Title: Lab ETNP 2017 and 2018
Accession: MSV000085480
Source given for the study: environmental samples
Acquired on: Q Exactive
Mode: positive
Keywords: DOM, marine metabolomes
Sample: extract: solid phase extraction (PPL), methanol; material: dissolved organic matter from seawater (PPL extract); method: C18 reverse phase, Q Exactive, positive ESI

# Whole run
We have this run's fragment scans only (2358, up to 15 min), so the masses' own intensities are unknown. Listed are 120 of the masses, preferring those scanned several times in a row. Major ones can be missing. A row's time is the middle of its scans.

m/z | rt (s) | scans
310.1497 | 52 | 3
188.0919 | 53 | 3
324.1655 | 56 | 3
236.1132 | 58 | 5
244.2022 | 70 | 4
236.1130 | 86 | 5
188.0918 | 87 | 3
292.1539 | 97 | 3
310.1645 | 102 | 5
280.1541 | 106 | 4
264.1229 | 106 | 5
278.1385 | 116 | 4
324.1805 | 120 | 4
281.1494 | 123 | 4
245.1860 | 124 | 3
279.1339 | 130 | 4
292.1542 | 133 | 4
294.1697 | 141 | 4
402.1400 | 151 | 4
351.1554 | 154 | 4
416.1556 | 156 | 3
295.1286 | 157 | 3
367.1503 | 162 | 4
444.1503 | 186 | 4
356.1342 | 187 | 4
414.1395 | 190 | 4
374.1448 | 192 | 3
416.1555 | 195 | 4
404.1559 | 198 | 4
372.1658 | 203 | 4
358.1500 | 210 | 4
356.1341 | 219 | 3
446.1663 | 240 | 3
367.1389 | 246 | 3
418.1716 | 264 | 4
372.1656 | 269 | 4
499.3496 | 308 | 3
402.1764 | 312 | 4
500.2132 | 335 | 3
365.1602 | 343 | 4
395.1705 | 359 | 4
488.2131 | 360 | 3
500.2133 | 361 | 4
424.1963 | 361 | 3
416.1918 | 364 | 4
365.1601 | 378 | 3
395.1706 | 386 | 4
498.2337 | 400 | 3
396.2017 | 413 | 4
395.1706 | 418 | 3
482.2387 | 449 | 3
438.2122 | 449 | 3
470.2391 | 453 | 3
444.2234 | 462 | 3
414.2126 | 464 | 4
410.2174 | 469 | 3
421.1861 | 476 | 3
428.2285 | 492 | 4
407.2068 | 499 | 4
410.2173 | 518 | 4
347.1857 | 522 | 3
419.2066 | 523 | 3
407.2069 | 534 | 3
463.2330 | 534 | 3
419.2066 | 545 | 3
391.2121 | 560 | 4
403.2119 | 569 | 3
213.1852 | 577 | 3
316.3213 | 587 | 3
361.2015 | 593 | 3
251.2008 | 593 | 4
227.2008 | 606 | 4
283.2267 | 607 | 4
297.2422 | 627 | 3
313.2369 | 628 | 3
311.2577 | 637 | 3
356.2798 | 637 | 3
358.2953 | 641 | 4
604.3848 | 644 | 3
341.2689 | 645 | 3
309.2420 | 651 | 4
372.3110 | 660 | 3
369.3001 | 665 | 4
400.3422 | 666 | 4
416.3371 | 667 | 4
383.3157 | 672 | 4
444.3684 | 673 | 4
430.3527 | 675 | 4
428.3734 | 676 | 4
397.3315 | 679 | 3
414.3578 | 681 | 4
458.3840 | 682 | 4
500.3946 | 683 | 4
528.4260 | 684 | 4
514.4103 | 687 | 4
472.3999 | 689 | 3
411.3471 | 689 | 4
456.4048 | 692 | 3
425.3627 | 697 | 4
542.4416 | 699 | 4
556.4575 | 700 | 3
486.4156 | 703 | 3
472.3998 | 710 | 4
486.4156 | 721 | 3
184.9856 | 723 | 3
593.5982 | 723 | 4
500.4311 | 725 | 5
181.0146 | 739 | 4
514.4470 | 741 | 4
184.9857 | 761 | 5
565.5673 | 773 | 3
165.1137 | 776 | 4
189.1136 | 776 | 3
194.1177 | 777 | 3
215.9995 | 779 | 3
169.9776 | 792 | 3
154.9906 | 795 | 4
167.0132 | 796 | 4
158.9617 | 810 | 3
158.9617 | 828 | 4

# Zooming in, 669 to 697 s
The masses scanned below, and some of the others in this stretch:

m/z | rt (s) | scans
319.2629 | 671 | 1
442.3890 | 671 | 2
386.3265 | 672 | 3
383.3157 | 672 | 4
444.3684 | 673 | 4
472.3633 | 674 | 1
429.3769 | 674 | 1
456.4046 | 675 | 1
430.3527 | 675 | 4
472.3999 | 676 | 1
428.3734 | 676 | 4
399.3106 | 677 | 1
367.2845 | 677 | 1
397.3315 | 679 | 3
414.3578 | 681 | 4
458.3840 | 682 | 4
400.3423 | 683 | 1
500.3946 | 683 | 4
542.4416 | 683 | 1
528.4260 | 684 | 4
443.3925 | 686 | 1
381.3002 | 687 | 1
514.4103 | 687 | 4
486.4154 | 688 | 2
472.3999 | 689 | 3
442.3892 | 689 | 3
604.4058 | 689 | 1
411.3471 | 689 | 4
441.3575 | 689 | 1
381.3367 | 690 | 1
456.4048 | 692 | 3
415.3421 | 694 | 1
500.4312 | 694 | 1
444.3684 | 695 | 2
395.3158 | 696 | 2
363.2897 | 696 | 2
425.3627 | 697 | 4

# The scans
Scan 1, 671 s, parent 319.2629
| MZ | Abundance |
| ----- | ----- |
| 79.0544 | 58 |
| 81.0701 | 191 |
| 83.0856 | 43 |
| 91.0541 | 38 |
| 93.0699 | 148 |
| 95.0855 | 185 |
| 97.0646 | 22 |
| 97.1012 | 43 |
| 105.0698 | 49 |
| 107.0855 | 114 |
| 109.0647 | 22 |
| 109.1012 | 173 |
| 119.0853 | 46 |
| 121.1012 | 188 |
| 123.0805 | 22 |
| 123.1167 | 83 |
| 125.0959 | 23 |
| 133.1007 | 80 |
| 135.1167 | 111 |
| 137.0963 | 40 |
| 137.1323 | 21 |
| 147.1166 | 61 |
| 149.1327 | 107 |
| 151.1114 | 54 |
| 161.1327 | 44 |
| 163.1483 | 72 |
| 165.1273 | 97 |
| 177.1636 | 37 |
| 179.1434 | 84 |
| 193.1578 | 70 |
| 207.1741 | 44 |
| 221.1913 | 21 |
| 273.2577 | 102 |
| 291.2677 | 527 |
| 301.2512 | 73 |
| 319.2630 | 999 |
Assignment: The ion is C21H35O2+. Confidence 1.00.
Peak assignments:
- m/z 79.0544 C6H7+
- m/z 81.0701 C6H9+
- m/z 83.0856 C6H11+
- m/z 91.0541 C7H7+
- m/z 93.0699 C7H9+
- m/z 95.0855 C7H11+
- m/z 97.0646 C6H9O+
- m/z 97.1012 C7H13+
- m/z 105.0698 C8H9+
- m/z 107.0855 C8H11+
- m/z 109.0647 C7H9O+
- m/z 109.1012 C8H13+
- m/z 119.0853 C9H11+
- m/z 121.1012 C9H13+
- m/z 123.0805 C8H11O+
- m/z 123.1167 C9H15+
- m/z 125.0959 C8H13O+
- m/z 133.1007 C10H13+
- m/z 135.1167 C10H15+
- m/z 137.0963 C9H13O+
- m/z 147.1166 C11H15+
- m/z 149.1327 C11H17+
- m/z 151.1114 C10H15O+
- m/z 161.1327 C12H17+
- m/z 163.1483 C12H19+
- m/z 165.1273 C11H17O+
- m/z 177.1636 C13H21+
- m/z 179.1434 C12H19O+
- m/z 193.1578 C13H21O+
- m/z 207.1741 C14H23O+
- m/z 273.2577 C20H33+ loss of CH2O2
- m/z 291.2677 C20H35O+ loss of CO
- m/z 301.2512 C21H33O+ loss of H2O
- m/z 319.2630 C21H35O2+ (precursor)

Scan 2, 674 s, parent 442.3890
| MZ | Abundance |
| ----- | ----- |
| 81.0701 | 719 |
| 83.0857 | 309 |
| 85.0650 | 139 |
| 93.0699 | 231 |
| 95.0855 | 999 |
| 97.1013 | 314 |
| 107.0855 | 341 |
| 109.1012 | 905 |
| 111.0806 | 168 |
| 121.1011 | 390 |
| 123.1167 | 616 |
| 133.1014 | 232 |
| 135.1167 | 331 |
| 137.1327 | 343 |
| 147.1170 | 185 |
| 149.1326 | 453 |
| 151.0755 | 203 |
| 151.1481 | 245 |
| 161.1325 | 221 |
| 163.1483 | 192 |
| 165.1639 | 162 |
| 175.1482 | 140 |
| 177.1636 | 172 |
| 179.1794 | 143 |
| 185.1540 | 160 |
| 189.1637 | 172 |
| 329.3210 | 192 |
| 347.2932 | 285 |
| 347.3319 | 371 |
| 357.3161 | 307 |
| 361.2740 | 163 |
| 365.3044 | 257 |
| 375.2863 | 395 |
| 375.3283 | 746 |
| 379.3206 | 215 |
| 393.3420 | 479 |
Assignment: Tentatively the lipid FA 25:2;O2 methyl ester (C26H48O4, [M+NH4]+). Confidence 0.54.
Peak assignments:
- m/z 81.0701 C6H9+
- m/z 83.0857 C6H11+
- m/z 85.0650 C5H9O+
- m/z 93.0699 C7H9+
- m/z 95.0855 C7H11+
- m/z 97.1013 C7H13+
- m/z 107.0855 C8H11+
- m/z 109.1012 C8H13+
- m/z 111.0806 C7H11O+
- m/z 121.1011 C9H13+
- m/z 123.1167 C9H15+
- m/z 133.1014 C10H13+
- m/z 135.1167 C10H15+
- m/z 137.1327 C10H17+
- m/z 147.1170 C11H15+
- m/z 149.1326 C11H17+
- m/z 151.0755 C9H11O2+
- m/z 151.1481 C11H19+
- m/z 161.1325 C12H17+
- m/z 163.1483 C12H19+
- m/z 165.1639 C12H21+
- m/z 175.1482 C13H19+
- m/z 177.1636 C13H21+
- m/z 179.1794 C13H23+
- m/z 185.1540 C11H21O2+
- m/z 189.1637 C14H21+
- m/z 329.3210 C24H41+
- m/z 347.2932 C23H39O2+
- m/z 347.3319 C24H43O+
- m/z 357.3161 C25H41O+
- m/z 365.3044 C23H41O3+
- m/z 379.3206 C24H43O3+

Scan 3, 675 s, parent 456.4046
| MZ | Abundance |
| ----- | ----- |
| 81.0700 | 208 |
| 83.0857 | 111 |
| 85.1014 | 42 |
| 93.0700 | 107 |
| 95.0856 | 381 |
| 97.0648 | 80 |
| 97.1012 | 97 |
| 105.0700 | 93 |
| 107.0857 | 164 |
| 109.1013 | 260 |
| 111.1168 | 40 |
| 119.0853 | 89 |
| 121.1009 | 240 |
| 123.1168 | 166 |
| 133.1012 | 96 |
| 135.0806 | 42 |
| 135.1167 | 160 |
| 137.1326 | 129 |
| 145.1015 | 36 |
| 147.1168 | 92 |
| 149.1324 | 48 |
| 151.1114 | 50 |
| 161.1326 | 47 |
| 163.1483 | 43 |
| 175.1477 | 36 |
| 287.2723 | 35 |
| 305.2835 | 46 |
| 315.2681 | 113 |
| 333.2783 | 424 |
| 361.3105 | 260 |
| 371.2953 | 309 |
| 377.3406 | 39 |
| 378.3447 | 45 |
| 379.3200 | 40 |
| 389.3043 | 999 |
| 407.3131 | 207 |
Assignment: Ion formula probably C27H54NO4+. This scan alone may not settle the call. Confidence 0.73.
Peak assignments:
- m/z 81.0700 C6H9+
- m/z 83.0857 C6H11+
- m/z 85.1014 C6H13+
- m/z 93.0700 C7H9+
- m/z 95.0856 C7H11+
- m/z 97.0648 C6H9O+
- m/z 97.1012 C7H13+
- m/z 105.0700 C8H9+
- m/z 107.0857 C8H11+
- m/z 109.1013 C8H13+
- m/z 111.1168 C8H15+
- m/z 119.0853 C9H11+
- m/z 121.1009 C9H13+
- m/z 123.1168 C9H15+
- m/z 133.1012 C10H13+
- m/z 135.0806 C9H11O+
- m/z 135.1167 C10H15+
- m/z 137.1326 C10H17+
- m/z 147.1168 C11H15+
- m/z 149.1324 C11H17+
- m/z 151.1114 C10H15O+
- m/z 161.1326 C12H17+
- m/z 163.1483 C12H19+
- m/z 361.3105 C24H41O2+
- m/z 379.3200 C24H43O3+

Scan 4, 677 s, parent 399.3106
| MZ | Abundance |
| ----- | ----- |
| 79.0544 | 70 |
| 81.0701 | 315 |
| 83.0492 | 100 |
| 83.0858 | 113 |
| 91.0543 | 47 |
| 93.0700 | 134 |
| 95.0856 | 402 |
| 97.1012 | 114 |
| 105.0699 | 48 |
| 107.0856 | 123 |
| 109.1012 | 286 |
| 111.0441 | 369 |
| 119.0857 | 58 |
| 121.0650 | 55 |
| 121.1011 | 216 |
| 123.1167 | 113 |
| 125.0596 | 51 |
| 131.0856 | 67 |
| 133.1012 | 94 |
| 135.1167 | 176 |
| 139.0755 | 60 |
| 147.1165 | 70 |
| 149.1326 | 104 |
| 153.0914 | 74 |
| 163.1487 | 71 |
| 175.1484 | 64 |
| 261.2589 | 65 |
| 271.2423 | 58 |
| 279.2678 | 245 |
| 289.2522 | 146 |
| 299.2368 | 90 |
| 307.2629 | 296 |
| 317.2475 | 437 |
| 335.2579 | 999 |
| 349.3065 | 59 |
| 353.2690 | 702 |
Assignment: Likely formula C23H42O5 ([M+H]+, ion C23H43O5+). Confidence 0.89.
Chance of each structure for C23H42O5 [M+H]+:
- CCCCCCCCCCCCCCCC1(OC)C=CC(CC(=O)OC)OO1 (43%)
- not listed (57%)
Peak assignments:
- m/z 79.0544 C6H7+
- m/z 81.0701 C6H9+
- m/z 83.0492 C5H7O+
- m/z 83.0858 C6H11+
- m/z 91.0543 C7H7+
- m/z 93.0700 C7H9+
- m/z 95.0856 C7H11+
- m/z 97.1012 C7H13+
- m/z 105.0699 C8H9+
- m/z 107.0856 C8H11+
- m/z 109.1012 C8H13+
- m/z 111.0441 C6H7O2+
- m/z 119.0857 C9H11+
- m/z 121.0650 C8H9O+
- m/z 121.1011 C9H13+
- m/z 123.1167 C9H15+
- m/z 125.0596 C7H9O2+
- m/z 131.0856 C10H11+
- m/z 133.1012 C10H13+
- m/z 135.1167 C10H15+
- m/z 139.0755 C8H11O2+
- m/z 147.1165 C11H15+
- m/z 149.1326 C11H17+
- m/z 153.0914 C9H13O2+
- m/z 163.1487 C12H19+
- m/z 175.1484 C13H19+
- m/z 261.2589 C19H33+
- m/z 271.2423 C20H31+
- m/z 279.2678 C19H35O+
- m/z 289.2522 C20H33O+
- m/z 299.2368 C21H31O+
- m/z 307.2629 C20H35O2+ loss of C3H8O3
- m/z 317.2475 C21H33O2+
- m/z 335.2579 C21H35O3+
- m/z 353.2690 C21H37O4+ loss of C2H6O

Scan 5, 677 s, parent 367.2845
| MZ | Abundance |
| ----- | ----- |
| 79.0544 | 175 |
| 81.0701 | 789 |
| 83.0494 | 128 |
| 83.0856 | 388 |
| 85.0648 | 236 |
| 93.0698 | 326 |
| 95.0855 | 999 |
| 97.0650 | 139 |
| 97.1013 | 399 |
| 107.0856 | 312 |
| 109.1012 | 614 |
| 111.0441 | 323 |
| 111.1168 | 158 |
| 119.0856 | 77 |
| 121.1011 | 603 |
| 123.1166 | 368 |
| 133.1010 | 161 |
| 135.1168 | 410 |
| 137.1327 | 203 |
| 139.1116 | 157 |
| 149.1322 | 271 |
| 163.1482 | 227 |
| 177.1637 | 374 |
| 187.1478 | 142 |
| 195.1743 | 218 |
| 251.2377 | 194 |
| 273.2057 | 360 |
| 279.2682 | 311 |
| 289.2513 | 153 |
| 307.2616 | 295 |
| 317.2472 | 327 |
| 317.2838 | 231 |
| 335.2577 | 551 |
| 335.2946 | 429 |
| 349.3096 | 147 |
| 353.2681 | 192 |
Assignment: The ion is C22H39O4+. Confidence 0.98.
Peak assignments:
- m/z 79.0544 C6H7+
- m/z 81.0701 C6H9+
- m/z 83.0494 C5H7O+
- m/z 83.0856 C6H11+
- m/z 85.0648 C5H9O+
- m/z 93.0698 C7H9+
- m/z 95.0855 C7H11+
- m/z 97.0650 C6H9O+
- m/z 97.1013 C7H13+
- m/z 107.0856 C8H11+
- m/z 109.1012 C8H13+
- m/z 111.0441 C6H7O2+
- m/z 111.1168 C8H15+
- m/z 119.0856 C9H11+
- m/z 121.1011 C9H13+
- m/z 123.1166 C9H15+
- m/z 133.1010 C10H13+
- m/z 135.1168 C10H15+
- m/z 137.1327 C10H17+
- m/z 139.1116 C9H15O+
- m/z 149.1322 C11H17+
- m/z 163.1482 C12H19+
- m/z 177.1637 C13H21+
- m/z 187.1478 C14H19+
- m/z 195.1743 C13H23O+
- m/z 251.2377 C17H31O+
- m/z 273.2057 C15H29O4+ loss of C7H10
- m/z 279.2682 C19H35O+ loss of C3H4O3
- m/z 289.2513 C20H33O+ loss of C2H6O3
- m/z 307.2616 C20H35O2+ loss of C2H4O2
- m/z 317.2472 C21H33O2+
- m/z 335.2577 C21H35O3+ loss of CH4O
- m/z 353.2681 C21H37O4+ loss of CH2

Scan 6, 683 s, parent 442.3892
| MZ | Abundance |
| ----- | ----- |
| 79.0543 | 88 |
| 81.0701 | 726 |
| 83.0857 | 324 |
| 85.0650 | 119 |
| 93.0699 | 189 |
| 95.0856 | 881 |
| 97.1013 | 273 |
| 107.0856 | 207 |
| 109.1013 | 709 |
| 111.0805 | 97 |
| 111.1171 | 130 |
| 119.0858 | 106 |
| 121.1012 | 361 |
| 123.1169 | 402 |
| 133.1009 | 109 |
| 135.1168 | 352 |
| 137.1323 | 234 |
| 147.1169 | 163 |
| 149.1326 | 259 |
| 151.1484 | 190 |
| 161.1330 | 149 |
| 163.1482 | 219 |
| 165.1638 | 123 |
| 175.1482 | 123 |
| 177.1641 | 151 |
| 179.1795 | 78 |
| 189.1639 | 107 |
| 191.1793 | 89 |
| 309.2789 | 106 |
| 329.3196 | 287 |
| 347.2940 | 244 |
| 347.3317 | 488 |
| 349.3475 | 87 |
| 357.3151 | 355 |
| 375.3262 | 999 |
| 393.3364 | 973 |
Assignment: Tentatively the lipid FA 25:2;O2 methyl ester (C26H48O4, [M+NH4]+). Confidence 0.55.
Peak assignments:
- m/z 79.0543 C6H7+
- m/z 81.0701 C6H9+
- m/z 83.0857 C6H11+
- m/z 85.0650 C5H9O+
- m/z 93.0699 C7H9+
- m/z 95.0856 C7H11+
- m/z 97.1013 C7H13+
- m/z 107.0856 C8H11+
- m/z 109.1013 C8H13+
- m/z 111.0805 C7H11O+
- m/z 111.1171 C8H15+
- m/z 119.0858 C9H11+
- m/z 121.1012 C9H13+
- m/z 123.1169 C9H15+
- m/z 133.1009 C10H13+
- m/z 135.1168 C10H15+
- m/z 137.1323 C10H17+
- m/z 147.1169 C11H15+
- m/z 149.1326 C11H17+
- m/z 151.1484 C11H19+
- m/z 161.1330 C12H17+
- m/z 163.1482 C12H19+
- m/z 165.1638 C12H21+
- m/z 175.1482 C13H19+
- m/z 177.1641 C13H21+
- m/z 179.1795 C13H23+
- m/z 189.1639 C14H21+
- m/z 191.1793 C14H23+
- m/z 309.2789 C20H37O2+
- m/z 329.3196 C24H41+
- m/z 347.2940 C23H39O2+
- m/z 347.3317 C24H43O+
- m/z 349.3475 C24H45O+ loss of C2H7NO3
- m/z 357.3151 C25H41O+
- m/z 375.3262 C25H43O2+
- m/z 393.3364 C25H45O3+

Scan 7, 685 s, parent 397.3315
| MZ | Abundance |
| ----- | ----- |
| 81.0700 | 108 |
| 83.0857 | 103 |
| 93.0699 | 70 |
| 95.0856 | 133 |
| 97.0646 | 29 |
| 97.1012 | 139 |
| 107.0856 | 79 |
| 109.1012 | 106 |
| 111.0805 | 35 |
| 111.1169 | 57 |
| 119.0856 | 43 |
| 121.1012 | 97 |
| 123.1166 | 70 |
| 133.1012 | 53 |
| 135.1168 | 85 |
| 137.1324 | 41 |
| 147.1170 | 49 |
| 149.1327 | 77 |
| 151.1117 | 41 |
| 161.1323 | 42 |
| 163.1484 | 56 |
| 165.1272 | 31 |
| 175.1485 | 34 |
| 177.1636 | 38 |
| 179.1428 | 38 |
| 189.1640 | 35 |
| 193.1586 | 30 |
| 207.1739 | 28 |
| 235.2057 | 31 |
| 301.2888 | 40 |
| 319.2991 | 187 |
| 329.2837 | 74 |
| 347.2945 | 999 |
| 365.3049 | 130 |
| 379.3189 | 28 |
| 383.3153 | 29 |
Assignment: Likely formula C24H44O4 ([M+H]+, ion C24H45O4+). Confidence 0.85. Class: Fatty Acyls.
Peak assignments:
- m/z 81.0700 C6H9+
- m/z 83.0857 C6H11+
- m/z 93.0699 C7H9+
- m/z 95.0856 C7H11+
- m/z 97.1012 C7H13+
- m/z 107.0856 C8H11+
- m/z 109.1012 C8H13+
- m/z 111.1169 C8H15+
- m/z 119.0856 C9H11+
- m/z 121.1012 C9H13+
- m/z 123.1166 C9H15+
- m/z 133.1012 C10H13+
- m/z 135.1168 C10H15+
- m/z 137.1324 C10H17+
- m/z 147.1170 C11H15+
- m/z 149.1327 C11H17+
- m/z 151.1117 C10H15O+
- m/z 161.1323 C12H17+
- m/z 163.1484 C12H19+
- m/z 301.2888 C22H37+
- m/z 319.2991 C22H39O+ loss of C2H6O3
- m/z 329.2837 C23H37O+
- m/z 347.2945 C23H39O2+
- m/z 365.3049 C23H41O3+ loss of CH4O

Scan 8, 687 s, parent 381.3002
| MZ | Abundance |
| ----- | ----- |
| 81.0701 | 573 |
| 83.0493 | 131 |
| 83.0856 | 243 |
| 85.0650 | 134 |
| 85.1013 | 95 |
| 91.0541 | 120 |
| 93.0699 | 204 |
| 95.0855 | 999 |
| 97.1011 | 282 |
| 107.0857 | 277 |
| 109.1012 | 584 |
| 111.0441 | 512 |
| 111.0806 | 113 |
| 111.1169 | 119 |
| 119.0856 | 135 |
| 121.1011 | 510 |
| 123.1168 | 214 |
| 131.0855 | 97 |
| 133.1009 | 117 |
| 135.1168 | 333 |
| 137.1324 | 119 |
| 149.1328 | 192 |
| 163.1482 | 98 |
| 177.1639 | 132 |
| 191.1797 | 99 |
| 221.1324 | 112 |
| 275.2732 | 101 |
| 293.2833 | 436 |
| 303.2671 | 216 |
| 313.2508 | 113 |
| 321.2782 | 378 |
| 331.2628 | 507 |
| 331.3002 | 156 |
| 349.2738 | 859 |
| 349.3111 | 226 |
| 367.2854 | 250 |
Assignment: The ion is C23H41O4+. Confidence 0.97.
Peak assignments:
- m/z 81.0701 C6H9+
- m/z 83.0493 C5H7O+
- m/z 83.0856 C6H11+
- m/z 85.0650 C5H9O+
- m/z 85.1013 C6H13+
- m/z 91.0541 C7H7+
- m/z 93.0699 C7H9+
- m/z 95.0855 C7H11+
- m/z 97.1011 C7H13+
- m/z 107.0857 C8H11+
- m/z 109.1012 C8H13+
- m/z 111.0441 C6H7O2+
- m/z 111.0806 C7H11O+
- m/z 111.1169 C8H15+
- m/z 119.0856 C9H11+
- m/z 121.1011 C9H13+
- m/z 123.1168 C9H15+
- m/z 131.0855 C10H11+
- m/z 133.1009 C10H13+
- m/z 135.1168 C10H15+
- m/z 137.1324 C10H17+
- m/z 149.1328 C11H17+
- m/z 163.1482 C12H19+
- m/z 177.1639 C13H21+
- m/z 191.1797 C14H23+
- m/z 275.2732 C20H35+
- m/z 293.2833 C20H37O+ loss of C3H4O3
- m/z 303.2671 C21H35O+ loss of C2H6O3
- m/z 321.2782 C21H37O2+ loss of C2H4O2
- m/z 331.2628 C22H35O2+
- m/z 349.2738 C22H37O3+ loss of CH4O
- m/z 367.2854 C22H39O4+ loss of CH2

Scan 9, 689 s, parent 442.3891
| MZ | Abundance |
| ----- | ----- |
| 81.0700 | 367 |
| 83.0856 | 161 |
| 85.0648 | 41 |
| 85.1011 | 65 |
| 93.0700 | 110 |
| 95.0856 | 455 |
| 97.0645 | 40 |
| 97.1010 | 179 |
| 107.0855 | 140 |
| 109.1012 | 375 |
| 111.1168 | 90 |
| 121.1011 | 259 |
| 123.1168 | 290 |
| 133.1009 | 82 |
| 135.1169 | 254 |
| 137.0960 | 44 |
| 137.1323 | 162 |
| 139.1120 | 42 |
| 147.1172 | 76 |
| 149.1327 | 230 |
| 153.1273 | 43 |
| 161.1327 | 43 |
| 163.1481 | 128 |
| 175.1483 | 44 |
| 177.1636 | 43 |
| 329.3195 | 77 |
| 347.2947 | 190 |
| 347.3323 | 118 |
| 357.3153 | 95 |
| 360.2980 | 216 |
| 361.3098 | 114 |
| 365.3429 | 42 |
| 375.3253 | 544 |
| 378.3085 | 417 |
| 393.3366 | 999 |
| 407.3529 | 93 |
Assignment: Tentatively the lipid FA 25:2;O2 methyl ester (C26H48O4, [M+NH4]+). Confidence 0.54.
Peak assignments:
- m/z 81.0700 C6H9+
- m/z 83.0856 C6H11+
- m/z 85.0648 C5H9O+
- m/z 85.1011 C6H13+
- m/z 93.0700 C7H9+
- m/z 95.0856 C7H11+
- m/z 97.0645 C6H9O+
- m/z 97.1010 C7H13+
- m/z 107.0855 C8H11+
- m/z 109.1012 C8H13+
- m/z 111.1168 C8H15+
- m/z 121.1011 C9H13+
- m/z 123.1168 C9H15+
- m/z 133.1009 C10H13+
- m/z 135.1169 C10H15+
- m/z 137.0960 C9H13O+
- m/z 137.1323 C10H17+
- m/z 139.1120 C9H15O+
- m/z 147.1172 C11H15+
- m/z 149.1327 C11H17+
- m/z 153.1273 C10H17O+
- m/z 161.1327 C12H17+
- m/z 163.1481 C12H19+
- m/z 175.1483 C13H19+
- m/z 177.1636 C13H21+
- m/z 329.3195 C24H41+
- m/z 347.2947 C23H39O2+
- m/z 347.3323 C24H43O+
- m/z 357.3153 C25H41O+
- m/z 361.3098 C24H41O2+
- m/z 365.3429 C24H45O2+ loss of C2H7NO2
- m/z 375.3253 C25H43O2+
- m/z 393.3366 C25H45O3+
- m/z 407.3529 C26H47O3+ loss of H2O + NH3

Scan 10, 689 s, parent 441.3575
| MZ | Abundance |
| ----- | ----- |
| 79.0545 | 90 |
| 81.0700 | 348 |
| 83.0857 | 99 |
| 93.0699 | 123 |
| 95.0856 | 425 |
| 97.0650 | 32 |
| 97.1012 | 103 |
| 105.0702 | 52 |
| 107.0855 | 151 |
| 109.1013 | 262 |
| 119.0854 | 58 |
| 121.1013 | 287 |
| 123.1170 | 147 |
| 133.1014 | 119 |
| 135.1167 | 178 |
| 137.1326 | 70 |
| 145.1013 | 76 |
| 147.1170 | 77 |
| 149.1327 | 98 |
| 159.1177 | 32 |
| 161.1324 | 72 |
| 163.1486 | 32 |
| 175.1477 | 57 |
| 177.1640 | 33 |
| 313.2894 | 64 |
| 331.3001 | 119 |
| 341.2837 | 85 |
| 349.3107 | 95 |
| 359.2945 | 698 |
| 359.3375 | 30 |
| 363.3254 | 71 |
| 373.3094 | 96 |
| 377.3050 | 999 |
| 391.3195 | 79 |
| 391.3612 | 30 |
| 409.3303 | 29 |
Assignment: Likely formula C26H48O5 ([M+H]+, ion C26H49O5+). Confidence 0.94.
Peak assignments:
- m/z 79.0545 C6H7+
- m/z 81.0700 C6H9+
- m/z 83.0857 C6H11+
- m/z 93.0699 C7H9+
- m/z 95.0856 C7H11+
- m/z 97.1012 C7H13+
- m/z 105.0702 C8H9+
- m/z 107.0855 C8H11+
- m/z 109.1013 C8H13+
- m/z 119.0854 C9H11+
- m/z 121.1013 C9H13+
- m/z 123.1170 C9H15+
- m/z 133.1014 C10H13+
- m/z 135.1167 C10H15+
- m/z 137.1326 C10H17+
- m/z 145.1013 C11H13+
- m/z 147.1170 C11H15+
- m/z 149.1327 C11H17+
- m/z 161.1324 C12H17+
- m/z 175.1477 C13H19+
- m/z 313.2894 C23H37+
- m/z 331.3001 C23H39O+
- m/z 341.2837 C24H37O+
- m/z 349.3107 C23H41O2+ loss of C3H8O3
- m/z 359.2945 C24H39O2+
- m/z 363.3254 C24H43O2+ loss of C2H6O3
- m/z 373.3094 C25H41O2+
- m/z 377.3050 C24H41O3+
- m/z 391.3195 C25H43O3+

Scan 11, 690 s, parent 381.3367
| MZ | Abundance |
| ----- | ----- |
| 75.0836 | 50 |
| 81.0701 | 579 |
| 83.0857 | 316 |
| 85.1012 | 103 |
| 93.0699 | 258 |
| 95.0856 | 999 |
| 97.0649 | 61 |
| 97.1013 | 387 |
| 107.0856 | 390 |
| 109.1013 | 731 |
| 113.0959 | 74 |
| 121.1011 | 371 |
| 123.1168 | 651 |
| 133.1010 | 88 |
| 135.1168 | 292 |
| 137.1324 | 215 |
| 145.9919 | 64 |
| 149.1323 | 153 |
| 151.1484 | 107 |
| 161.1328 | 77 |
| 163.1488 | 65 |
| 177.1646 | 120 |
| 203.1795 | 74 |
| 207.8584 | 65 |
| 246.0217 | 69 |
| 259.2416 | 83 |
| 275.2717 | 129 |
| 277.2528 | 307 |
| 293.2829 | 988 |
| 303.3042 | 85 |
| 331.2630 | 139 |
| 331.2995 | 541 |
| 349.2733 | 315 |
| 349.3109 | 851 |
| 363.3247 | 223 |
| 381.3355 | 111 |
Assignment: The ion is C24H45O3+. Confidence 0.94.
Peak assignments:
- m/z 81.0701 C6H9+
- m/z 83.0857 C6H11+
- m/z 85.1012 C6H13+
- m/z 93.0699 C7H9+
- m/z 95.0856 C7H11+
- m/z 97.0649 C6H9O+
- m/z 97.1013 C7H13+
- m/z 107.0856 C8H11+
- m/z 109.1013 C8H13+
- m/z 113.0959 C7H13O+
- m/z 121.1011 C9H13+
- m/z 123.1168 C9H15+
- m/z 133.1010 C10H13+
- m/z 135.1168 C10H15+
- m/z 137.1324 C10H17+
- m/z 149.1323 C11H17+
- m/z 151.1484 C11H19+
- m/z 161.1328 C12H17+
- m/z 163.1488 C12H19+
- m/z 177.1646 C13H21+
- m/z 203.1795 C15H23+
- m/z 277.2528 C19H33O+
- m/z 293.2829 C20H37O+ loss of C4H8O2
- m/z 303.3042 C22H39+ loss of C2H6O3
- m/z 331.2995 C23H39O+
- m/z 349.3109 C23H41O2+ loss of CH4O
- m/z 363.3247 C24H43O2+ loss of H2O
- m/z 381.3355 C24H45O3+ (precursor)

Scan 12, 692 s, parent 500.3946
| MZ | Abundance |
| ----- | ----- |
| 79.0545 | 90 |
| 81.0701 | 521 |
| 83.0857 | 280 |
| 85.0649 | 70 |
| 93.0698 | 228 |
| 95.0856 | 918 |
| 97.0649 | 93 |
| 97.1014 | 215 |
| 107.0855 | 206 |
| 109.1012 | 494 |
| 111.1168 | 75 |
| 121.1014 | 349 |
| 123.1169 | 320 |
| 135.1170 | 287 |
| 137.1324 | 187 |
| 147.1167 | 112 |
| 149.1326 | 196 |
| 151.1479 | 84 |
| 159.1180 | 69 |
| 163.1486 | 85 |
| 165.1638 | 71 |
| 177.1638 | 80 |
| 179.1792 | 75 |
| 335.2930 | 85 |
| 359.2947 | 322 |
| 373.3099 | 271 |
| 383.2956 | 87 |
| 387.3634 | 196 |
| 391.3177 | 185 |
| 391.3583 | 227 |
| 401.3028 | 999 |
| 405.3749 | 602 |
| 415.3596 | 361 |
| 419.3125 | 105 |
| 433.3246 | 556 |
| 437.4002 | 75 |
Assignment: Likely formula C28H50O6 ([M+NH4]+, ion C28H54NO6+). Confidence 0.94.
Peak assignments:
- m/z 79.0545 C6H7+
- m/z 81.0701 C6H9+
- m/z 83.0857 C6H11+
- m/z 85.0649 C5H9O+
- m/z 93.0698 C7H9+
- m/z 95.0856 C7H11+
- m/z 97.0649 C6H9O+
- m/z 97.1014 C7H13+
- m/z 107.0855 C8H11+
- m/z 109.1012 C8H13+
- m/z 111.1168 C8H15+
- m/z 121.1014 C9H13+
- m/z 123.1169 C9H15+
- m/z 135.1170 C10H15+
- m/z 137.1324 C10H17+
- m/z 147.1167 C11H15+
- m/z 149.1326 C11H17+
- m/z 151.1479 C11H19+
- m/z 163.1486 C12H19+
- m/z 165.1638 C12H21+
- m/z 177.1638 C13H21+
- m/z 179.1792 C13H23+
- m/z 335.2930 C22H39O2+
- m/z 373.3099 C25H41O2+
- m/z 383.2956 C26H39O2+
- m/z 387.3634 C27H47O+
- m/z 391.3583 C26H47O2+
- m/z 405.3749 C27H49O2+ loss of CH5NO4

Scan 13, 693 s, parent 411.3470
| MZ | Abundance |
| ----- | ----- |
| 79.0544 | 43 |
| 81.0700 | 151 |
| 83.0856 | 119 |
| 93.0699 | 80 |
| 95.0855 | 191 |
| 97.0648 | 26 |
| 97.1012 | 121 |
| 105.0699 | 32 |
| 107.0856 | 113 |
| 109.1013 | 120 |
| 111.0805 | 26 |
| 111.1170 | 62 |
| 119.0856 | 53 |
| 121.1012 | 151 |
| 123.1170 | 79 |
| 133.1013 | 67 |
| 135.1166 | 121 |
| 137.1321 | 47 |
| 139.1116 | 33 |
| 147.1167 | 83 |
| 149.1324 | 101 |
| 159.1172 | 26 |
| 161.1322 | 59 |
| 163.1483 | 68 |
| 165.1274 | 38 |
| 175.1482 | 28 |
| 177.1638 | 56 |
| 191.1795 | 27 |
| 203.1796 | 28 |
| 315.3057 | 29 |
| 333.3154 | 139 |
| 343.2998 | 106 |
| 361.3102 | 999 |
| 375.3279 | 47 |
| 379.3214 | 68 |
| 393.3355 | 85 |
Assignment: Likely formula C25H46O4 ([M+H]+, ion C25H47O4+). Confidence 0.87.
Peak assignments:
- m/z 79.0544 C6H7+
- m/z 81.0700 C6H9+
- m/z 83.0856 C6H11+
- m/z 93.0699 C7H9+
- m/z 95.0855 C7H11+
- m/z 97.1012 C7H13+
- m/z 107.0856 C8H11+
- m/z 109.1013 C8H13+
- m/z 111.1170 C8H15+
- m/z 119.0856 C9H11+
- m/z 121.1012 C9H13+
- m/z 123.1170 C9H15+
- m/z 133.1013 C10H13+
- m/z 135.1166 C10H15+
- m/z 137.1321 C10H17+
- m/z 147.1167 C11H15+
- m/z 149.1324 C11H17+
- m/z 161.1322 C12H17+
- m/z 163.1483 C12H19+
- m/z 177.1638 C13H21+
- m/z 333.3154 C23H41O+ loss of C2H6O3
- m/z 343.2998 C24H39O+
- m/z 361.3102 C24H41O2+
- m/z 375.3279 C25H43O2+ loss of 2 H2O
- m/z 379.3214 C24H43O3+ loss of CH4O
- m/z 393.3355 C25H45O3+ loss of H2O

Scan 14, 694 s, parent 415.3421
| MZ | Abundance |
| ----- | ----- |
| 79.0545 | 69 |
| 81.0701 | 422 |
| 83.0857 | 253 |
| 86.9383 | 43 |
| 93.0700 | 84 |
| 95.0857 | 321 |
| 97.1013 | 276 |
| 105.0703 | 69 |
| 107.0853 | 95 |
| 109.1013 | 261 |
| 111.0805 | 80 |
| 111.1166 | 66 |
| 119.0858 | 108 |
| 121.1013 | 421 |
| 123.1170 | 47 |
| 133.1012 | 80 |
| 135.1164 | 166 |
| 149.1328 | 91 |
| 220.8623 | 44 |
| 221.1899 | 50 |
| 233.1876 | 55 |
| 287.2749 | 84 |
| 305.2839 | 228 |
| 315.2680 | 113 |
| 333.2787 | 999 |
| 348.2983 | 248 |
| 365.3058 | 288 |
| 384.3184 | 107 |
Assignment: Likely formula C24H46O5 ([M+H]+, ion C24H47O5+). Confidence 0.97. Class: Fatty Acyls.
Peak assignments:
- m/z 79.0545 C6H7+
- m/z 81.0701 C6H9+
- m/z 83.0857 C6H11+
- m/z 93.0700 C7H9+
- m/z 95.0857 C7H11+
- m/z 97.1013 C7H13+
- m/z 105.0703 C8H9+
- m/z 107.0853 C8H11+
- m/z 109.1013 C8H13+
- m/z 111.0805 C7H11O+
- m/z 111.1166 C8H15+
- m/z 119.0858 C9H11+
- m/z 121.1013 C9H13+
- m/z 123.1170 C9H15+
- m/z 133.1012 C10H13+
- m/z 135.1164 C10H15+
- m/z 149.1328 C11H17+
- m/z 221.1899 C15H25O+
- m/z 287.2749 C21H35+
- m/z 305.2839 C21H37O+
- m/z 315.2680 C22H35O+
- m/z 333.2787 C22H37O2+
- m/z 365.3058 C23H41O3+

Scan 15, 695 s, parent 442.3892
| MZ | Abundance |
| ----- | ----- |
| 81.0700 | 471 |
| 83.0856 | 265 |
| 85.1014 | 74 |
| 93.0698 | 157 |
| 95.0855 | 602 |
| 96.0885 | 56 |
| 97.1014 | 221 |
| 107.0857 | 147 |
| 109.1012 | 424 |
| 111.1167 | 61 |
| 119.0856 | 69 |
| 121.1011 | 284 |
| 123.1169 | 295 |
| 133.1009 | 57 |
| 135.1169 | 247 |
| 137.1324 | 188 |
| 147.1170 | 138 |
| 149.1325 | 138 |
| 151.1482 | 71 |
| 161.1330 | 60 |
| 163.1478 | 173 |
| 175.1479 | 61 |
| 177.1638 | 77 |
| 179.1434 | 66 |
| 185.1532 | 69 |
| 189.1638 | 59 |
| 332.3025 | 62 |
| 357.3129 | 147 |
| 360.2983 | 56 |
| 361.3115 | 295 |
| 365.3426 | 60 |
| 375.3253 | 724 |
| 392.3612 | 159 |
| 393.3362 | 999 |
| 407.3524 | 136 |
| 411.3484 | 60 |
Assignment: Tentatively the lipid FA 25:2;O2 methyl ester (C26H48O4, [M+NH4]+). Confidence 0.54.
Peak assignments:
- m/z 81.0700 C6H9+
- m/z 83.0856 C6H11+
- m/z 85.1014 C6H13+
- m/z 93.0698 C7H9+
- m/z 95.0855 C7H11+
- m/z 97.1014 C7H13+
- m/z 107.0857 C8H11+
- m/z 109.1012 C8H13+
- m/z 111.1167 C8H15+
- m/z 119.0856 C9H11+
- m/z 121.1011 C9H13+
- m/z 123.1169 C9H15+
- m/z 133.1009 C10H13+
- m/z 135.1169 C10H15+
- m/z 137.1324 C10H17+
- m/z 147.1170 C11H15+
- m/z 149.1325 C11H17+
- m/z 151.1482 C11H19+
- m/z 161.1330 C12H17+
- m/z 163.1478 C12H19+
- m/z 175.1479 C13H19+
- m/z 177.1638 C13H21+
- m/z 179.1434 C12H19O+
- m/z 185.1532 C11H21O2+
- m/z 189.1638 C14H21+
- m/z 361.3115 C24H41O2+
- m/z 365.3426 C24H45O2+ loss of C2H7NO2
- m/z 375.3253 C25H43O2+
- m/z 393.3362 C25H45O3+
- m/z 407.3524 C26H47O3+ loss of H2O + NH3
- m/z 411.3484 C25H47O4+ loss of CH5N

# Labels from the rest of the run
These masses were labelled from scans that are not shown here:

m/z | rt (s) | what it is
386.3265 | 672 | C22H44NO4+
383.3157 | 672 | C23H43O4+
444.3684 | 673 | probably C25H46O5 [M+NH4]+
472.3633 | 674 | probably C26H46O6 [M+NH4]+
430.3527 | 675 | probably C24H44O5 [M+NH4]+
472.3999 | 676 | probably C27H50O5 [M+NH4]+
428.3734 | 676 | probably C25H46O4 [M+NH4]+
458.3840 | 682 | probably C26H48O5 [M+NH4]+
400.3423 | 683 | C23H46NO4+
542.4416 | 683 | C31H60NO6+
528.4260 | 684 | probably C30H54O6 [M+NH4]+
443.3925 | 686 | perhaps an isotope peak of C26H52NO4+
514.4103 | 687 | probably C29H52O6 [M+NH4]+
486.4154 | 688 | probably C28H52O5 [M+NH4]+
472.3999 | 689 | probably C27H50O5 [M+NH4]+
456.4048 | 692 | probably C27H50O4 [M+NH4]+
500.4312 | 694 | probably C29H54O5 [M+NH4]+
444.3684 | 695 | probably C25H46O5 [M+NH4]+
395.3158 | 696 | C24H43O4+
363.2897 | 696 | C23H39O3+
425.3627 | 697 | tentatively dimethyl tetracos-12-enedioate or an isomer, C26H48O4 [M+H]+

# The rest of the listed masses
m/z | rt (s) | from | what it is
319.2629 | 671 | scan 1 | C21H35O2+
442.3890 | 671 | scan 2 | tentatively FA 25:2;O2 methyl ester, C26H48O4 [M+NH4]+
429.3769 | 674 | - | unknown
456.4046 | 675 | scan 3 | tentatively C27H54NO4+
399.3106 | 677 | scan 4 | probably C23H42O5 [M+H]+
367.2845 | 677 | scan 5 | C22H39O4+
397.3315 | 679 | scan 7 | probably C24H44O4 [M+H]+
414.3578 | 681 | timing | probably [M+NH4]+ of the molecule that gives 397.3315 (C24H44O4)
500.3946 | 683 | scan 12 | probably C28H50O6 [M+NH4]+
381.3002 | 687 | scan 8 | C23H41O4+
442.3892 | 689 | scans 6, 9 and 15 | tentatively FA 25:2;O2 methyl ester, C26H48O4 [M+NH4]+
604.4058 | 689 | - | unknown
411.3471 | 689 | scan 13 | probably C25H46O4 [M+H]+
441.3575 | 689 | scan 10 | probably C26H48O5 [M+H]+
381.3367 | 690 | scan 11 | C24H45O3+
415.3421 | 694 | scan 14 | probably C24H46O5 [M+H]+

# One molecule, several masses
- At 679 s, 2 masses probably come from one molecule, C24H44O4: 397.3315 [M+H]+ and 414.3578 [M+NH4]+.